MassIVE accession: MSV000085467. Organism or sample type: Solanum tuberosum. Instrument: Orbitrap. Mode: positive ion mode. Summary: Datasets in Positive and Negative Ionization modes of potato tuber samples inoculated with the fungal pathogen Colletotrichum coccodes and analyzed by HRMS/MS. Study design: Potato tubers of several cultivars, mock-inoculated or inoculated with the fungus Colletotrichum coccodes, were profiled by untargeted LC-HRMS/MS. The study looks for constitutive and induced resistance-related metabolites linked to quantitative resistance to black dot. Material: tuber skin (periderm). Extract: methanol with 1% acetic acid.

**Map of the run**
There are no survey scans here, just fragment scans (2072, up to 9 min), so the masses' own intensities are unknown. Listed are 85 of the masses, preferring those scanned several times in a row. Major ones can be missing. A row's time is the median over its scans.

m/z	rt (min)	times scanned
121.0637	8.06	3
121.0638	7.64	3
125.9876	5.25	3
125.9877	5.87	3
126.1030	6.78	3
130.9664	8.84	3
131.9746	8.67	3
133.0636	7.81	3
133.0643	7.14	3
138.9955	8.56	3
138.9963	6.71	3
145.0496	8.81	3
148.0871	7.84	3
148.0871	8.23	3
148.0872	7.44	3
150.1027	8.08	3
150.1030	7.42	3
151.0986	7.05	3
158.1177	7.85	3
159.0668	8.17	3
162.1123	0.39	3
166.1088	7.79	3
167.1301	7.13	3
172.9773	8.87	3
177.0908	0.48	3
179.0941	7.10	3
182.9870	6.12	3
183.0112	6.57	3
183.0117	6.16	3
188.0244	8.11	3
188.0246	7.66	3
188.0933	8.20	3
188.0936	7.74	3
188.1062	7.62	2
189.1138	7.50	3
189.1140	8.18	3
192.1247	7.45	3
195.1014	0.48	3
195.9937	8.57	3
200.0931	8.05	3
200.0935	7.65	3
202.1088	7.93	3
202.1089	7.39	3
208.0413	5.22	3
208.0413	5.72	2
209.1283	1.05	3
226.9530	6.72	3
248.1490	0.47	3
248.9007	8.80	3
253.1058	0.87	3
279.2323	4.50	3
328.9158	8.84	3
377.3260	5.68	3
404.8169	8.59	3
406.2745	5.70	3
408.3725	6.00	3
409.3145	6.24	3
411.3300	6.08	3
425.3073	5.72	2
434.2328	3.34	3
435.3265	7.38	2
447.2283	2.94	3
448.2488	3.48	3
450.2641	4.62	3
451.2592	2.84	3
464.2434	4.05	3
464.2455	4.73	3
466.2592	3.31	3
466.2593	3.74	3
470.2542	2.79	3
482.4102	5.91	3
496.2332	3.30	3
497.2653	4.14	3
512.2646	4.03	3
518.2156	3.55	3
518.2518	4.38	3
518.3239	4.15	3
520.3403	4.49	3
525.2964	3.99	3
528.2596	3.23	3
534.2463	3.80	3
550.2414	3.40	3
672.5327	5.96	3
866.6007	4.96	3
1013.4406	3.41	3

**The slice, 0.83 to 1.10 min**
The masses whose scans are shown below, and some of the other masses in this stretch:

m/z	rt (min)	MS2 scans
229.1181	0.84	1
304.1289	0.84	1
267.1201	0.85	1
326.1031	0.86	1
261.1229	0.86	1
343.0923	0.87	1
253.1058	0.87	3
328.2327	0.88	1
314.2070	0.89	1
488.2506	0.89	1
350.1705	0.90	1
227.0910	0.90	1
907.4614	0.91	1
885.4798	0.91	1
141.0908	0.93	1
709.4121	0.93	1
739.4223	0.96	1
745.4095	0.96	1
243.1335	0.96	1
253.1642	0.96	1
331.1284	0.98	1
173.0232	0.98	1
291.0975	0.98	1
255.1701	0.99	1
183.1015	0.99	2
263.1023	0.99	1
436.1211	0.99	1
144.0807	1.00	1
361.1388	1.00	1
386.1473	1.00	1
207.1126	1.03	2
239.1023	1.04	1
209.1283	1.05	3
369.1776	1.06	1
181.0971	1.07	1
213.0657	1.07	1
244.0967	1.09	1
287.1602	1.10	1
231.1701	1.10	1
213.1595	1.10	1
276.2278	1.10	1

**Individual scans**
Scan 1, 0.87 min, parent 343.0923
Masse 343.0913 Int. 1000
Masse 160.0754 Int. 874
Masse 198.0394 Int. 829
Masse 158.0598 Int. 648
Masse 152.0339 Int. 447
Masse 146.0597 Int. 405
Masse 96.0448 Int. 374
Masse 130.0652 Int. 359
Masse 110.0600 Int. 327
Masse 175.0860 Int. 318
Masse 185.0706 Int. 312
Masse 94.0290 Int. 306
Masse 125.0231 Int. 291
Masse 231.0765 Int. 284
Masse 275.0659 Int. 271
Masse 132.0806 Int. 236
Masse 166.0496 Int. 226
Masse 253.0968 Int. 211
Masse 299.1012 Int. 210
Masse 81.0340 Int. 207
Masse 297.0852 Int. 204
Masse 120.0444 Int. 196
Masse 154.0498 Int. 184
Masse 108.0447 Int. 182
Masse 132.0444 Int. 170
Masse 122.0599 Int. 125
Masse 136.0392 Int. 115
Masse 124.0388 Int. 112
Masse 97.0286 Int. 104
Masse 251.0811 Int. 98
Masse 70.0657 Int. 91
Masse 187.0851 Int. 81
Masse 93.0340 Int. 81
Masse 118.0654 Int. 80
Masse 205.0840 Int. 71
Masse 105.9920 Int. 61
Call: C17H15N2O6+; most likely C17H14N2O6 as [M+H]+. No structure assigned. (p = 0.82).
Annotated peaks:
  70.0657 C4H8N+
  81.0340 C5H5O+
  93.0340 C6H5O+
  94.0290 C5H4NO+
  96.0448 C5H6NO+
  97.0286 C5H5O2+
  108.0447 C6H6NO+
  110.0600 C6H8NO+
  118.0654 C8H8N+
  120.0444 C7H6NO+
  122.0599 C7H8NO+
  124.0388 C6H6NO2+
  125.0231 C6H5O3+
  130.0652 C9H8N+
  132.0444 C8H6NO+
  132.0806 C9H10N+
  136.0392 C7H6NO2+
  146.0597 C9H8NO+
  152.0339 C7H6NO3+
  154.0498 C7H8NO3+
  158.0598 C10H8NO+
  160.0754 C10H10NO+
  166.0496 C8H8NO3+
  175.0860 C10H11N2O+
  185.0706 C11H9N2O+
  198.0394 C8H8NO5+
  231.0765 C12H11N2O3+
  251.0811 C15H11N2O2+ (loss of C2H4O4)
  253.0968 C15H13N2O2+ (loss of C2H2O4)
  275.0659 C13H11N2O5+ (loss of C4H4O)
  299.1012 C16H15N2O4+ (loss of CO2)
  343.0913 C17H15N2O6+ (precursor)

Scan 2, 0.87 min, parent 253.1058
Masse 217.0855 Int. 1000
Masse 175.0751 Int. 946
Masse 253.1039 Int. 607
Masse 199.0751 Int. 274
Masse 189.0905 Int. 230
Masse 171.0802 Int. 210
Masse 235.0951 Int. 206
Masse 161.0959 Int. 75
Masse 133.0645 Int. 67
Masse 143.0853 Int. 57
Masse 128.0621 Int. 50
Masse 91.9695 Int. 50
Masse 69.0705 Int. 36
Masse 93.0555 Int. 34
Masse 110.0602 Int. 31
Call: Precursor loses H2O to 235.0951, 2 H2O to 217.0855, 3 H2O to 199.0751, CH2O2 + H2O to 189.0905. Tentative formulas, best first: C13H17O5+, score 0.85. The first would be C13H16O5 as [M+H]+. Under C13H17O5+: assigned ions: 217.0855 C13H13O3+, 199.0751 C13H11O2+, 189.0905 C12H13O2+, 175.0751 C11H11O2+, 171.0802 C12H11O+, 161.0959 C11H13O+, 143.0853 C11H11+, 133.0645 C9H9O+. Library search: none.

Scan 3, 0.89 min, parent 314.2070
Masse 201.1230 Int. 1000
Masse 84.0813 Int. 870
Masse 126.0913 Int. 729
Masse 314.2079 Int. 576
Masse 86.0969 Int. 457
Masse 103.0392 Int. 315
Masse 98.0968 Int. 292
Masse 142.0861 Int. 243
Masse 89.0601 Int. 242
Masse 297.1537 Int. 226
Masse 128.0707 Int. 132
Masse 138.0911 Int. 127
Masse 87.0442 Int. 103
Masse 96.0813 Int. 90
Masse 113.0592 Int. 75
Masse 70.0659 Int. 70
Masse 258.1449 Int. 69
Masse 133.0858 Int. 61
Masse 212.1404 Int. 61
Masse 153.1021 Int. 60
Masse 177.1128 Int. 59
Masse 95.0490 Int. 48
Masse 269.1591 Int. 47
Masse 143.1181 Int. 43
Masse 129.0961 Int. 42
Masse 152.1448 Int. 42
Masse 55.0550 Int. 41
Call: Tentative composition C15H28N3O4+. (p = 0.63).
Annotated peaks:
  55.0550 C4H7+
  70.0659 C4H8N+
  84.0813 C5H10N+
  86.0969 C5H12N+
  87.0442 C4H7O2+
  95.0490 C6H7O+
  96.0813 C6H10N+
  98.0968 C6H12N+
  103.0392 C4H7O3+
  113.0592 C6H9O2+
  126.0913 C7H12NO+
  128.0707 C6H10NO2+
  138.0911 C8H12NO+
  142.0861 C7H12NO2+
  143.1181 C7H15N2O+
  152.1448 C10H18N+
  153.1021 C8H13N2O+
  201.1230 C9H17N2O3+
  212.1404 C10H18N3O2+
  258.1449 C11H20N3O4+ (loss of C4H8)
  314.2079 C15H28N3O4+ (precursor)

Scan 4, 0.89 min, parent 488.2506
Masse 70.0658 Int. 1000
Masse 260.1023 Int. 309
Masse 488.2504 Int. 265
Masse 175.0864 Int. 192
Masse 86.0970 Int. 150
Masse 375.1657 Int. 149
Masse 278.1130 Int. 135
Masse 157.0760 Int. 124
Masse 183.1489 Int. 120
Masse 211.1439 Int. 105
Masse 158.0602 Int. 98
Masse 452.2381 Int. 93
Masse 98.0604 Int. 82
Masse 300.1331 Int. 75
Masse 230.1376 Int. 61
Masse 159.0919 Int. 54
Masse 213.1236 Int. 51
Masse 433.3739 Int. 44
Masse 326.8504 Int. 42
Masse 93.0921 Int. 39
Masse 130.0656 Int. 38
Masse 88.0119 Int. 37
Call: Small ions: 159.0919 C10H11N2+, 157.0760 C10H9N2+, 86.0970 C5H12N+, 70.0658 C4H8N+. No confident formula. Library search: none.

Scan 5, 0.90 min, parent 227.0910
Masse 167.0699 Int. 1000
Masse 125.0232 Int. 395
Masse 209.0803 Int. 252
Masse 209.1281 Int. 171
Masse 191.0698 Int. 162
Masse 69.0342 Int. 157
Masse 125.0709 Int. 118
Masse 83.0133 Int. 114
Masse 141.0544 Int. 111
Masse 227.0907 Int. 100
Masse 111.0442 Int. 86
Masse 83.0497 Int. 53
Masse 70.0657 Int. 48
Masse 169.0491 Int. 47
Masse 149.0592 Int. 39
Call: Tentatively Lunatinin E, CC(=O)CC(O)Cc1cc(O)c(C)c(=O)o1 (C11H14O5, [M+H]+). (p = 0.62).
Annotated peaks:
  69.0342 C4H5O+
  83.0133 C4H3O2+
  83.0497 C5H7O+
  111.0442 C6H7O2+
  125.0232 C6H5O3+
  141.0544 C7H9O3+ (loss of C4H6O2)
  167.0699 C9H11O3+ (loss of C2H4O2)
  169.0491 C8H9O4+ (loss of C3H6O)
  191.0698 C11H11O3+ (loss of 2 H2O)
  209.0803 C11H13O4+ (loss of H2O)
  227.0907 C11H15O5+ (precursor)
Chance of each structure for C11H14O5 [M+H]+:
  Lunatinin E, CC(=O)CC(O)Cc1cc(O)c(C)c(=O)o1: 0.62
  CC(=O)C(C)(O)Cc1cc(O)c(C)c(=O)o1 (in silico): 0.03
  none of these: 0.35

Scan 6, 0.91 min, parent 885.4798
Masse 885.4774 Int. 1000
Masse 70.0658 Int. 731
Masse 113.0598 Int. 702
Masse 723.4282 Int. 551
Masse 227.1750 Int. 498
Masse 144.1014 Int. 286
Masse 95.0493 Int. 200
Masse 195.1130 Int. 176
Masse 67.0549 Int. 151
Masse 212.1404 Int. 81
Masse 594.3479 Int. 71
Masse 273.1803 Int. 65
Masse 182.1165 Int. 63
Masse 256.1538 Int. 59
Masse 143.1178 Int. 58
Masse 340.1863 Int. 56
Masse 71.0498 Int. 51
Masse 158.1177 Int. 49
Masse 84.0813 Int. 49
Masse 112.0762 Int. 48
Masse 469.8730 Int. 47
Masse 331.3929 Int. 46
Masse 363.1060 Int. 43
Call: Precursor loses C6H10O5 to 723.4282. Small ions: 84.0813 C5H10N+, 70.0658 C4H8N+, 67.0549 C5H7+. No confident formula. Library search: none.

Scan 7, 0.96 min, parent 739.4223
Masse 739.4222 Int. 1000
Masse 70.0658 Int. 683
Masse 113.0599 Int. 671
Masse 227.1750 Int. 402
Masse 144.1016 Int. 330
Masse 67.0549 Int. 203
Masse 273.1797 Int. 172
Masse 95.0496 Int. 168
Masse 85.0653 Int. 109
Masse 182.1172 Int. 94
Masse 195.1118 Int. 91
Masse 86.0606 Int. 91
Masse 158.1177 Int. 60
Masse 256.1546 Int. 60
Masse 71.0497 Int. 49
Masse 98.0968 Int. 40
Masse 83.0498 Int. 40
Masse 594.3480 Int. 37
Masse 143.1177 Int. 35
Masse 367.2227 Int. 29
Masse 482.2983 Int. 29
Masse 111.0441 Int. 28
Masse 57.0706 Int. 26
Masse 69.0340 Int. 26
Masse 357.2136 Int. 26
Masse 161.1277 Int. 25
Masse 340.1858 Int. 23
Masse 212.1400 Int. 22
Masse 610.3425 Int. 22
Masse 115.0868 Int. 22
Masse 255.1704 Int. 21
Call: Small ions: 98.0968 C6H12N+, 86.0606 C4H8NO+, 70.0658 C4H8N+, 67.0549 C5H7+. No confident formula. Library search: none.

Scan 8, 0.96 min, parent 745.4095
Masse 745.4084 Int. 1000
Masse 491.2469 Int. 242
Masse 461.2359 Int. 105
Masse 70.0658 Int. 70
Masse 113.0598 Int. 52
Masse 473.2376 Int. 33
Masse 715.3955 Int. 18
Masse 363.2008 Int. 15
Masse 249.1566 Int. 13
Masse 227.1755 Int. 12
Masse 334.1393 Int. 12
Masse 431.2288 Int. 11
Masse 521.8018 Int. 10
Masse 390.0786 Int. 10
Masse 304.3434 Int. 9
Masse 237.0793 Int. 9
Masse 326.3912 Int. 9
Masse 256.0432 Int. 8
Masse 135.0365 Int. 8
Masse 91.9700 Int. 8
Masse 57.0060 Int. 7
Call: C35H58N6NaO10+; most likely C35H58N6O10 as [M+Na]+. No structure assigned. Another ion of the same compound would help confirm this. (p = 0.70).
Annotated peaks:
  70.0658 C4H8N+
  113.0598 C6H9O2+
  227.1755 C12H23N2O2+
  745.4084 C35H58N6NaO10+ (precursor)

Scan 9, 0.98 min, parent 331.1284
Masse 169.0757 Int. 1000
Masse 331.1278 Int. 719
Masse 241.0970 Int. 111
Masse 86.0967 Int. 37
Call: Precursor loses C6H10O5 to 169.0757. Tentative formulas, best first: C17H19N2O5+, score 0.65. The first would be C17H18N2O5 as [M+H]+. Under C17H19N2O5+: fragments: 241.0970 C14H13N2O2+, 169.0757 C11H9N2+. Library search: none.

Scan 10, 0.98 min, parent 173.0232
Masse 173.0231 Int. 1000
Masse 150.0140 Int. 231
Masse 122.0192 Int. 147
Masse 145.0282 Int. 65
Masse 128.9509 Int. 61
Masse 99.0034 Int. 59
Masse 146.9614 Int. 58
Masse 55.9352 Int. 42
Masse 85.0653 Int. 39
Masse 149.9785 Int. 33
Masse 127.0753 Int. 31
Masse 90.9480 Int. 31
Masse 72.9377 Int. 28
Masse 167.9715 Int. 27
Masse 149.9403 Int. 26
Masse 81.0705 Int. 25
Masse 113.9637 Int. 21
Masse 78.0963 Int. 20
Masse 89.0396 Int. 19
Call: Precursor loses CO to 145.0282. Small ions: 89.0396 C7H5+. No confident formula. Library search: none.

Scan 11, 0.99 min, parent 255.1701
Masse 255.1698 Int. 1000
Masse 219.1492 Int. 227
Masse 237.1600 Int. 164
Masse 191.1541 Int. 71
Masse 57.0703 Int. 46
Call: C13H23N2O3+; most likely C13H22N2O3 as [M+H]+. No structure assigned. (p = 0.72).
Annotated peaks:
  57.0703 C4H9+
  191.1541 C12H19N2+ (loss of CH2O2 + H2O)
  219.1492 C13H19N2O+ (loss of 2 H2O)
  237.1600 C13H21N2O2+ (loss of H2O)
  255.1698 C13H23N2O3+ (precursor)
Chance of each structure for C13H22N2O3 [M+H]+:
  O=C(O)CCCCCCCCC(O)c1cnc[nH]1 (in silico): 0.11
  none of these: 0.89

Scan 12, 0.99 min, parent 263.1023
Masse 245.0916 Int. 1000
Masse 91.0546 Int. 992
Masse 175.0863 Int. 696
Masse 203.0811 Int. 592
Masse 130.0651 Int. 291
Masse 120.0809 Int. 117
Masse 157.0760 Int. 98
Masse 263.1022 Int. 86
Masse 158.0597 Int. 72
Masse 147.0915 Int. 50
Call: C13H15N2O4+; most likely C13H14N2O4 as [M+H]+. No structure assigned. (p = 0.79).
Annotated peaks:
  91.0546 C7H7+
  120.0809 C8H10N+
  130.0651 C9H8N+
  147.0915 C9H11N2+
  157.0760 C10H9N2+
  158.0597 C10H8NO+
  175.0863 C10H11N2O+ (loss of C3H4O3)
  203.0811 C11H11N2O2+ (loss of C2H4O2)
  245.0916 C13H13N2O3+ (loss of H2O)
  263.1022 C13H15N2O4+ (precursor)

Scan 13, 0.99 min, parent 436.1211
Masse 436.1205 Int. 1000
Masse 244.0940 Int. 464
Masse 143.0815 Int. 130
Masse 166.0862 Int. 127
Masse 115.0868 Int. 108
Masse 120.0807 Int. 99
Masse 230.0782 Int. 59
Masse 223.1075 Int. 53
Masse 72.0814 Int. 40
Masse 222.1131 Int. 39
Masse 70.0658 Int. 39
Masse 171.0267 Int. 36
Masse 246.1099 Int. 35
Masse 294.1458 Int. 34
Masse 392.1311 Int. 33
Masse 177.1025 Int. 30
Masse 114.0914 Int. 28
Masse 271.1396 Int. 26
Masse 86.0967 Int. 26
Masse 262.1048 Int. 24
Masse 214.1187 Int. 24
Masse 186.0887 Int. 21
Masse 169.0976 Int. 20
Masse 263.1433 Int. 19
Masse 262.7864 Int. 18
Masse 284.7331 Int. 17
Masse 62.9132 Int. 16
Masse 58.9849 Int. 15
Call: Small ions: 143.0815 C6H11N2O2+, 120.0807 C8H10N+, 115.0868 C5H11N2O+, 86.0967 C5H12N+, 72.0814 C4H10N+, 70.0658 C4H8N+. Tentative formulas, best first: C15H22N3O12+, score 0.25; C19H22N3O7S+, score 0.14; C16H26N3O7S2+, score 0.12. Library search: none.

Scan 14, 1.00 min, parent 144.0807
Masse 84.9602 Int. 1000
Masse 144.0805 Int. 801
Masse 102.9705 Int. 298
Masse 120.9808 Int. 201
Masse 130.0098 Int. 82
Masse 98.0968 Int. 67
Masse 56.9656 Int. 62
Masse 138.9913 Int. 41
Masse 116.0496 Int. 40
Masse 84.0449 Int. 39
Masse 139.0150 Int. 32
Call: Tentative composition C10H10N+. Some main peaks are unassigned, so the spectrum may be mixed.

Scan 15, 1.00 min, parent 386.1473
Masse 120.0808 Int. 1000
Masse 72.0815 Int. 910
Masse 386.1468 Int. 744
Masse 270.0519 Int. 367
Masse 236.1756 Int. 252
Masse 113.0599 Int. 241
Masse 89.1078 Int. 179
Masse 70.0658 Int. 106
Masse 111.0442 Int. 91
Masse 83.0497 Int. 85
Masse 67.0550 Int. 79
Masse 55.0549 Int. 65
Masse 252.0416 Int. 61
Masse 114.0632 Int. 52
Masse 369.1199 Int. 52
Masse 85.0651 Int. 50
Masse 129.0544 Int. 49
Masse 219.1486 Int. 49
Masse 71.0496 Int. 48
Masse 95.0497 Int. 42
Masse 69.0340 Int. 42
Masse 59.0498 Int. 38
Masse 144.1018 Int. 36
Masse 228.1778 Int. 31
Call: Small ions: 120.0808 C8H10N+, 89.1078 C4H13N2+, 72.0815 C4H10N+, 70.0658 C4H8N+, 67.0550 C5H7+, 55.0549 C4H7+. Tentative formulas, best first: C17H25ClN3O5+, score 0.17; C21H21N3NaO3+, score 0.09. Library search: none.

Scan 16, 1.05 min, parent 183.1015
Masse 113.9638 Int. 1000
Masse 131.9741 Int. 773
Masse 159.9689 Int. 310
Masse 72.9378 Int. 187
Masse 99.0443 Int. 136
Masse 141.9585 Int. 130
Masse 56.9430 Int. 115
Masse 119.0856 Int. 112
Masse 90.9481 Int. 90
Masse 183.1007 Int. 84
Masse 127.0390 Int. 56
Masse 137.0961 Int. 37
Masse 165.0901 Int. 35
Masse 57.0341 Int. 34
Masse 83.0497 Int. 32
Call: Reads as inorganic or metal-containing ion. (p = 0.80)

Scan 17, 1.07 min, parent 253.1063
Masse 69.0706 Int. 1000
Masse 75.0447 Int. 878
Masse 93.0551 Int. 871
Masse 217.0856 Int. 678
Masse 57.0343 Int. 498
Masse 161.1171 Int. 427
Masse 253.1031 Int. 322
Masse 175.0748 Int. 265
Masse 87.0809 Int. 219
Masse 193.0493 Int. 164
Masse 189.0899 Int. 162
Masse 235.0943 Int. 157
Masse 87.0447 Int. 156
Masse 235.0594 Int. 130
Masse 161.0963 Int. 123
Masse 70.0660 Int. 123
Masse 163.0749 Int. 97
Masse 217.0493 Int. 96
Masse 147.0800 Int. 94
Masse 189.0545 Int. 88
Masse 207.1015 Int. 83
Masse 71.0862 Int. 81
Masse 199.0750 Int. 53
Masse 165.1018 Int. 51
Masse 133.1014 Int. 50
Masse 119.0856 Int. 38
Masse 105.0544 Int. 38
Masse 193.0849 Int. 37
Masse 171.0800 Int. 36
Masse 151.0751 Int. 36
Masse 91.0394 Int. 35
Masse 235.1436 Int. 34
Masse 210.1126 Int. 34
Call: Ion C13H17O5+; neutral C13H16O5, RDBE 6; structure open.
Annotated peaks:
  57.0343 C3H5O+
  69.0706 C5H9+
  71.0862 C5H11+
  75.0447 C3H7O2+
  87.0447 C4H7O2+
  87.0809 C5H11O+
  93.0551 C3H9O3+
  133.1014 C10H13+
  147.0800 C10H11O+
  161.0963 C11H13O+ (loss of C2H4O4)
  163.0749 C10H11O2+ (loss of C3H6O3)
  175.0748 C11H11O2+ (loss of C2H6O3)
  189.0545 C11H9O3+
  193.0493 C10H9O4+ (loss of C3H8O)
  199.0750 C13H11O2+ (loss of 3 H2O)
  207.1015 C12H15O3+ (loss of CH2O2)
  217.0856 C13H13O3+ (loss of 2 H2O)

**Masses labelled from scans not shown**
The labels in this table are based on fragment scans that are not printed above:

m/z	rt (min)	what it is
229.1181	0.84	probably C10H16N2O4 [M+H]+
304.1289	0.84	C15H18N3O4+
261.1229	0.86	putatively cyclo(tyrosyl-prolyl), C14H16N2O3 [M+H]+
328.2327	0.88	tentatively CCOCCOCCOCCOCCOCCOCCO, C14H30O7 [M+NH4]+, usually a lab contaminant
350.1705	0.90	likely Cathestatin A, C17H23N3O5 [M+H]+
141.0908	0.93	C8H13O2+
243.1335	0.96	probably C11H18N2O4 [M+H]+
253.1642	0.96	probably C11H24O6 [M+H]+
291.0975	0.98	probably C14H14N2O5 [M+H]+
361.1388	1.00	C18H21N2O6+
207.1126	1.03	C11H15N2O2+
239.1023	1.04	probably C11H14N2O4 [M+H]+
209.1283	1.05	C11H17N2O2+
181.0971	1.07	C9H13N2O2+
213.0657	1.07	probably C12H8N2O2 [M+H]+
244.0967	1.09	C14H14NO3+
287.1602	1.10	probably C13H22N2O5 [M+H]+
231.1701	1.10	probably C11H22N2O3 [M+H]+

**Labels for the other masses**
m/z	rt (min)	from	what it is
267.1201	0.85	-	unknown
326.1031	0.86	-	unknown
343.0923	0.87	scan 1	probably C17H14N2O6 [M+H]+
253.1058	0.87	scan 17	C13H17O5+
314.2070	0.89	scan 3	tentatively C15H28N3O4+
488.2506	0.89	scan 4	unknown
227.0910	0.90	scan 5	tentatively Lunatinin E, C11H14O5 [M+H]+
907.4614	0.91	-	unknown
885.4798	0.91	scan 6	unknown
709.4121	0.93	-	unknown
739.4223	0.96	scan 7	unknown
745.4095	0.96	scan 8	probably C35H58N6O10 [M+Na]+
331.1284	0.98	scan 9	unknown
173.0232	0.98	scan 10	unknown
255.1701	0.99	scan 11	probably C13H22N2O3 [M+H]+
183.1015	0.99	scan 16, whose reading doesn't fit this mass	unknown
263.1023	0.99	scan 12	probably C13H14N2O4 [M+H]+
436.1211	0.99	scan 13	unknown
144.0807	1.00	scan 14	tentatively C10H10N+ (the spectrum may be mixed)
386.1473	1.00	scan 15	unknown
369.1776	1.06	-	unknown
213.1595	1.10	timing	probably [M+H-H2O]+ of the molecule that gives 231.1701 (C11H22N2O3)
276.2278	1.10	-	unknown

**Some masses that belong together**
- At 1.10 min, 2 masses probably come from one molecule, C11H22N2O3: 231.1701 [M+H]+ and 213.1595 [M+H-H2O]+.